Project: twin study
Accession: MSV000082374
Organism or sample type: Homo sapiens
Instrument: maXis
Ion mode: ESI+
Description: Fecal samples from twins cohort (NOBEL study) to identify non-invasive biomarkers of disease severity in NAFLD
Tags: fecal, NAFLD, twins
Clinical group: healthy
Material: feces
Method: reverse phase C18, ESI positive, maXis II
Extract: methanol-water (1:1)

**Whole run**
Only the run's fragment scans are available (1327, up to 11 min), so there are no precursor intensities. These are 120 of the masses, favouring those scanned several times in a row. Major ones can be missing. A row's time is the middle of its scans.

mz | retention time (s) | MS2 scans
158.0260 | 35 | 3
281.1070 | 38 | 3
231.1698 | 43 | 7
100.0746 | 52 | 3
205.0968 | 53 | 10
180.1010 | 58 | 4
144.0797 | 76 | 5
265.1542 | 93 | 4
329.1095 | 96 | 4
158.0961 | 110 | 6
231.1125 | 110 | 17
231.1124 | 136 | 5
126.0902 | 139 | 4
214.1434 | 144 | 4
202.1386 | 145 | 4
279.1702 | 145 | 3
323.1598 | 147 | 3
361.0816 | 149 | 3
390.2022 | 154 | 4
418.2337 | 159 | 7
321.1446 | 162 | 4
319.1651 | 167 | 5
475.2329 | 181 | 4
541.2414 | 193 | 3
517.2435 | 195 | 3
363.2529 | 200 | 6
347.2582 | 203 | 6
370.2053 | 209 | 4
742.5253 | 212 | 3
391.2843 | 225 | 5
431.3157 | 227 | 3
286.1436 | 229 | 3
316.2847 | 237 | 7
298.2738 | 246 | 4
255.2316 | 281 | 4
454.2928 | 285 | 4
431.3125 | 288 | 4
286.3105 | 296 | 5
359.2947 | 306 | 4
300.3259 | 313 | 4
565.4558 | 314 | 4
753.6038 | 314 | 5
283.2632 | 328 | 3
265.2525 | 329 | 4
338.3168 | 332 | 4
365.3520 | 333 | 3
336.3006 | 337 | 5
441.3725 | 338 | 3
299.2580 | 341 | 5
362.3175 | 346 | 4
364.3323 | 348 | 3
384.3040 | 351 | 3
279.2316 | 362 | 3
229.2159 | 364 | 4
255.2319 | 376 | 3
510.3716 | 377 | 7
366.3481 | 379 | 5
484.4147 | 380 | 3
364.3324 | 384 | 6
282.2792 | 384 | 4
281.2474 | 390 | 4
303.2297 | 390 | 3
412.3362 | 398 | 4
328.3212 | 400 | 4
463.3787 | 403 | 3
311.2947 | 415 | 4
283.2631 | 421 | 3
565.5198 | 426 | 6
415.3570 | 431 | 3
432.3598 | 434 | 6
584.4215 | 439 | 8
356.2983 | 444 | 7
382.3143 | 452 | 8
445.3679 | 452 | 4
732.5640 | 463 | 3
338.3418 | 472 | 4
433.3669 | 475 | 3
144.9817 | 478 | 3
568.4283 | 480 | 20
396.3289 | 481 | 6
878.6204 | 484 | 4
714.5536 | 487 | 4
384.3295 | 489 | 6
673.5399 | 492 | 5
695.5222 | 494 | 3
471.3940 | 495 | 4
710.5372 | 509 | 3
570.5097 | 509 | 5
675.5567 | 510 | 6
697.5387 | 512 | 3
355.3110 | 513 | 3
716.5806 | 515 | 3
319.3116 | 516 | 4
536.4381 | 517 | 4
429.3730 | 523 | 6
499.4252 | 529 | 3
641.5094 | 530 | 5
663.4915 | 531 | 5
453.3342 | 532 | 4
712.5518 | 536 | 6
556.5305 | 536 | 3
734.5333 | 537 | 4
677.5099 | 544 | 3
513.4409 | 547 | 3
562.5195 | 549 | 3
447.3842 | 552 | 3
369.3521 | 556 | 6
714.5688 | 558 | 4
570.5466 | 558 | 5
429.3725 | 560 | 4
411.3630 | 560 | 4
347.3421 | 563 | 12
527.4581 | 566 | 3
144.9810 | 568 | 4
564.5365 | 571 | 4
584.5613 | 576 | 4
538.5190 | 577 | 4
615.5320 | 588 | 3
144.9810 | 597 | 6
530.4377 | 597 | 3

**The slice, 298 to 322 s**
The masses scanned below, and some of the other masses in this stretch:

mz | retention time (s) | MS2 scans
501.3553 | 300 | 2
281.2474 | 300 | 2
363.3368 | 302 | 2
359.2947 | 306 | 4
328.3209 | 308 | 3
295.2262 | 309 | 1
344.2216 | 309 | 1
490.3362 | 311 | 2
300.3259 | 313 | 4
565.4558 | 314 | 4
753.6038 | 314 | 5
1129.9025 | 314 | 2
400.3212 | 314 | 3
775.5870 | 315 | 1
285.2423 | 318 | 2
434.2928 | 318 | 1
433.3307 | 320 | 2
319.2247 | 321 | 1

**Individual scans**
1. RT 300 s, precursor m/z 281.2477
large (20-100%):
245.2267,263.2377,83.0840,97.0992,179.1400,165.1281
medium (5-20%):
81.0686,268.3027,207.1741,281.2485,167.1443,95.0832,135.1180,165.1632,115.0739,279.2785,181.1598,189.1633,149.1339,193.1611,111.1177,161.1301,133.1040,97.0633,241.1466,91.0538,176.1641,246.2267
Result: Composition C18H33O2+; not identified further.

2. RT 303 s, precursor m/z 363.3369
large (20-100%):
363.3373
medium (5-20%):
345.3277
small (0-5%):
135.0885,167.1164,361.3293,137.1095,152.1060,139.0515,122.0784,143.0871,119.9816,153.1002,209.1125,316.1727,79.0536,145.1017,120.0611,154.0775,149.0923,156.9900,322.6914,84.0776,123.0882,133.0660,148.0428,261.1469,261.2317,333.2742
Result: Low-mass fragments fit 152.1060 C9H14NO+, 79.0536 C6H7+. No confident formula. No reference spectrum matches.

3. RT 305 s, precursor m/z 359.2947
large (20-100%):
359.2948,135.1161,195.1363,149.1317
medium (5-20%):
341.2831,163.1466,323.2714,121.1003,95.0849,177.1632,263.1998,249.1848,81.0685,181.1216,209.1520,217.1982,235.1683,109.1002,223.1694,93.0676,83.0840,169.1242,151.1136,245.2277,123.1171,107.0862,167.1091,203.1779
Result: Neutral losses: H2O to 341.2831, 2 H2O to 323.2714. Tentative formulas, best first: C24H39O2+, score 0.94. If C24H39O2+: peaks explained: 341.2831 C24H37O+, 323.2714 C24H35+, 263.1998 C17H27O2+, 235.1683 C15H23O2+, 209.1520 C13H21O2+, 203.1779 C15H23+, 195.1363 C12H19O2+, 181.1216 C11H17O2+, 177.1632 C13H21+, 163.1466 C12H19+, 149.1317 C11H17+, 135.1161 C10H15+, 123.1171 C9H15+, 121.1003 C9H13+, 109.1002 C8H13+, 95.0849 C7H11+, 81.0685 C6H9+. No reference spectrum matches.

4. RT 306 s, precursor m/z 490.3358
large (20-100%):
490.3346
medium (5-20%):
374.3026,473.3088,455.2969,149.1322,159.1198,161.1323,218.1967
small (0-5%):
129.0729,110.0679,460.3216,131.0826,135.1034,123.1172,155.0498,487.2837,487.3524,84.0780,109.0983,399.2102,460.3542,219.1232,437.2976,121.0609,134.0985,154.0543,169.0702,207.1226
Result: Neutral losses: CH2O to 460.3216, H2O + NH3 to 455.2969. Low-mass fragments fit 161.1323 C12H17+, 149.1322 C11H17+. No confident formula. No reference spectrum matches.

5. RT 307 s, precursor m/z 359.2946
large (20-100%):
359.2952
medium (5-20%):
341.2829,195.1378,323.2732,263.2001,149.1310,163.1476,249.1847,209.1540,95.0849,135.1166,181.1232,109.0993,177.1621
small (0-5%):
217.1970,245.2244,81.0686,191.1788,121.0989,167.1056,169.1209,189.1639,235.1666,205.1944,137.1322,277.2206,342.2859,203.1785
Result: Neutral losses: H2O to 341.2829, 2 H2O to 323.2732. Low-mass fragments fit 163.1476 C12H19+, 149.1310 C11H17+, 137.1322 C10H17+, 135.1166 C10H15+, 95.0849 C7H11+. No confident formula. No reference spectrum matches.

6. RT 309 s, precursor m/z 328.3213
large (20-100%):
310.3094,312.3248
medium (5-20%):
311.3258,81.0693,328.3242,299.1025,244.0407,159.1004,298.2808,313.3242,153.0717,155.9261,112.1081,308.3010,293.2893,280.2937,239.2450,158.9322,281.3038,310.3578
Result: Composition C20H42NO2+; not identified further. Confidence 0.97.
Candidates for C20H41NO2 [M+H]+, with the chance of each: 13% N,N-Dimethylsphingosine, CCCCCCCCCCCCCC=CC(O)C(CO)N(C)C; 9% 6-(tetradecylamino)hexanoic acid, CCCCCCCCCCCCCCNCCCCCC(=O)O; 4% NAE 18:0, CCCCCCCCCCCCCCCCCC(=O)NCCO; 74% other
Assigned peaks: 81.0693 = C6H9+; 310.3094 = C20H40NO+ (loss of H2O)

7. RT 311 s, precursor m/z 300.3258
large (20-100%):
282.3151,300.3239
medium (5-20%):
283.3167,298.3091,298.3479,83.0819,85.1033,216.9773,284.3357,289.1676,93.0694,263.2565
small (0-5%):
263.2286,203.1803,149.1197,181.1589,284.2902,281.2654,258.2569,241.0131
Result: Ion C19H42NO+, likely [M+H]+ of C19H41NO; structure open. A better scan would help confirm this. Confidence 0.80.
Assigned peaks: 282.3151 = C19H40N+ (loss of H2O); 300.3239 = C19H42NO+ precursor

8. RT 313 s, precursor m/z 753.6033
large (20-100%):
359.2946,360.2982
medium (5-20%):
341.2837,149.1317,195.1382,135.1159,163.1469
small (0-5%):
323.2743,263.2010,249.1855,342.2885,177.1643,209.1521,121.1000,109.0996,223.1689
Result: Composition C48H81O6+; not identified further. A better scan would help confirm this.

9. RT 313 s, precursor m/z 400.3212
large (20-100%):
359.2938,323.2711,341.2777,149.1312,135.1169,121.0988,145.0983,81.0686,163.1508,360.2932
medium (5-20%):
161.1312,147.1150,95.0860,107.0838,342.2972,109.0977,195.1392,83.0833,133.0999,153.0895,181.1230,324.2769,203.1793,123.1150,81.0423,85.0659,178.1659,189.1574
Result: Composition C26H42NO2+; not identified further. A better scan would help confirm this. Confidence 0.93.
Assigned peaks: 81.0686 = C6H9+; 95.0860 = C7H11+; 133.0999 = C10H13+; 135.1169 = C10H15+; 147.1150 = C11H15+; 149.1312 = C11H17+; 153.0895 = C9H13O2+; 161.1312 = C12H17+; 203.1793 = C15H23+; 323.2711 = C24H35+ (loss of C2H7NO2); 359.2938 = C24H39O2+ (loss of C2H3N)

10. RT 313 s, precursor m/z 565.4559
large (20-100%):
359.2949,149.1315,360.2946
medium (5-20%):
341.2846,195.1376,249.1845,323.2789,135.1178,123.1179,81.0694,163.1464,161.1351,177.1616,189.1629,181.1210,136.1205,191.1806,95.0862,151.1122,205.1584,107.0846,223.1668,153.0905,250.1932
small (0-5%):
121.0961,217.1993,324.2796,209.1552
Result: Low-mass fragments fit 163.1464 C12H19+, 153.0905 C9H13O2+, 149.1315 C11H17+, 107.0846 C8H11+, 81.0694 C6H9+. No confident formula. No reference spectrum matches.

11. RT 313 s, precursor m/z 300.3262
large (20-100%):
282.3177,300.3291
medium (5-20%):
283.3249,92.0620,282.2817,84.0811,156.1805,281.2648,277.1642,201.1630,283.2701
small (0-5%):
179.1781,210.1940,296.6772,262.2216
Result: Composition C19H42NO+; not identified further. A better scan would help confirm this.

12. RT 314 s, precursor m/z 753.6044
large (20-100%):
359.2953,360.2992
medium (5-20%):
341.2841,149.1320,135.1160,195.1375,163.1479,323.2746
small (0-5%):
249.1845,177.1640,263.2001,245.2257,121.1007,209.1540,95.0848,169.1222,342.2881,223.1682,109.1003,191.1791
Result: Composition C48H81O6+; not identified further.

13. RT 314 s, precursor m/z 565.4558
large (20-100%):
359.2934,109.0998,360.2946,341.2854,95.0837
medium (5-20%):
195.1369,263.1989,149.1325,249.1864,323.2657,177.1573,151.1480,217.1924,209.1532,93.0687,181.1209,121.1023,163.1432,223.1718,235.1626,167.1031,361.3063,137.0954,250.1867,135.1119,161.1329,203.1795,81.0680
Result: Low-mass fragments fit 163.1432 C7H19N2O2+, 151.1480 C11H19+, 137.0954 C9H13O+, 135.1119 C5H15N2O2+, 109.0998 C8H13+, 93.0687 C7H9+. No confident formula. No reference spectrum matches.

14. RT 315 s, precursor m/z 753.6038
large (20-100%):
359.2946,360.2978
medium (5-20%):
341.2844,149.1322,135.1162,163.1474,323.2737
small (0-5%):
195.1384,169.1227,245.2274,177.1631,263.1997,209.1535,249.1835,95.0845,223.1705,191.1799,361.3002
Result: Composition C48H81O6+; not identified further. A better scan would help confirm this.

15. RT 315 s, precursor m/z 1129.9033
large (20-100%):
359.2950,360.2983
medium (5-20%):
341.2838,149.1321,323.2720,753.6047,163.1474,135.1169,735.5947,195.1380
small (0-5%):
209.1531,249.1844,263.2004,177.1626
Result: Low-mass fragments fit 163.1474 C12H19+, 149.1321 C11H17+. No confident formula. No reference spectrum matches.

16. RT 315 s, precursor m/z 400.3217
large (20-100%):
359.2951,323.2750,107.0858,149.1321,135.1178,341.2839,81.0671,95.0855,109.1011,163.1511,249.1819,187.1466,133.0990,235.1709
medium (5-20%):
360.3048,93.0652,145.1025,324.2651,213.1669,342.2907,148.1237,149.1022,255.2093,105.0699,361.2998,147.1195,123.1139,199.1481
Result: Composition C26H42NO2+; not identified further. A better scan would help confirm this.

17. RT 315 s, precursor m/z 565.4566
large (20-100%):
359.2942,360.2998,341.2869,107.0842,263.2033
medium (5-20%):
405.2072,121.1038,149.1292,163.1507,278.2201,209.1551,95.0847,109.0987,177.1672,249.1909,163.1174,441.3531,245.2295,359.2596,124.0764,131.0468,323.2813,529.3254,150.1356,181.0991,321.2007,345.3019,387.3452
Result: Low-mass fragments fit 107.0842 C8H11+, 95.0847 C7H11+. No confident formula. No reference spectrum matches.

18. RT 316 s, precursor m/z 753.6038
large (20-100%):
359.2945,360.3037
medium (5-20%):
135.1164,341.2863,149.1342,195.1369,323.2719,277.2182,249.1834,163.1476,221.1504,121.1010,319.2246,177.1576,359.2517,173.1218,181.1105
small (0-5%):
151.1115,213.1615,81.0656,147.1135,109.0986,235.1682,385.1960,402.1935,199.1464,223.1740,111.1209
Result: Composition C48H81O6+; not identified further. A better scan would help confirm this.

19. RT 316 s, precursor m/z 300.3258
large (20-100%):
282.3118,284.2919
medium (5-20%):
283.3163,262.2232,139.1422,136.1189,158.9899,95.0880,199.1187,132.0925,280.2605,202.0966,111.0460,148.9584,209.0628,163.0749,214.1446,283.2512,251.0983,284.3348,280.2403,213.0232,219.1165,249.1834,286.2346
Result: Best ion formula, uncertain: C19H42NO+.

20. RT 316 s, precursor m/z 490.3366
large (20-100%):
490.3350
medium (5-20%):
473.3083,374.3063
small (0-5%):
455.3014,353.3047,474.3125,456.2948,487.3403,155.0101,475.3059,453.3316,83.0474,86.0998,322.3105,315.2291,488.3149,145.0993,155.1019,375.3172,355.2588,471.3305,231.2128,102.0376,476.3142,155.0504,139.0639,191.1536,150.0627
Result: Neutral losses: NH3 to 473.3083. No confident formula. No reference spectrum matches.

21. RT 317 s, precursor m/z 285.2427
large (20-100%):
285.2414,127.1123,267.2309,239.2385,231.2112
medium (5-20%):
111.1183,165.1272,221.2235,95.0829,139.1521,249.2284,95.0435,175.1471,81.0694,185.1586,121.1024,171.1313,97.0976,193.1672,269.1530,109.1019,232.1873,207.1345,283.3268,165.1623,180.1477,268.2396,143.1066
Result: Best ion formula, uncertain: C17H33O3+.

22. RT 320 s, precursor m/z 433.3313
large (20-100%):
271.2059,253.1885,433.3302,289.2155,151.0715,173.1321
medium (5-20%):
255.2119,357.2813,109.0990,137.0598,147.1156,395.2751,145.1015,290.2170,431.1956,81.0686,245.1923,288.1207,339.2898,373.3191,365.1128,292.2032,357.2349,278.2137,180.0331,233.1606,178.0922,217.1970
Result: Best ion formula, uncertain: C27H45O4+.

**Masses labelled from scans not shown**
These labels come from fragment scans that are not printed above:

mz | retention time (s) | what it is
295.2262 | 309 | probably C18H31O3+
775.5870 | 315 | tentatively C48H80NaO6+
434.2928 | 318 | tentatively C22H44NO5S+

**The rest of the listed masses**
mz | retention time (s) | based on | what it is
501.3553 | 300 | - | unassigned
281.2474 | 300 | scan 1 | probably C18H33O2+
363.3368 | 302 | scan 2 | unassigned
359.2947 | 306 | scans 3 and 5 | unassigned
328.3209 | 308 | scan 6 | C20H42NO2+
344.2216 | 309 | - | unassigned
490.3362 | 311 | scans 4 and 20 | unassigned
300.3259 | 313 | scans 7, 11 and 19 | probably C19H41NO [M+H]+
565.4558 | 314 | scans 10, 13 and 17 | unassigned
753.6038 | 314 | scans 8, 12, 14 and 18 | probably C48H81O6+
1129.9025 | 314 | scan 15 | unassigned
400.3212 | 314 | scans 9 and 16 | probably C26H42NO2+
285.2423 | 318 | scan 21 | tentatively C17H33O3+
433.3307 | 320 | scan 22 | tentatively C27H45O4+
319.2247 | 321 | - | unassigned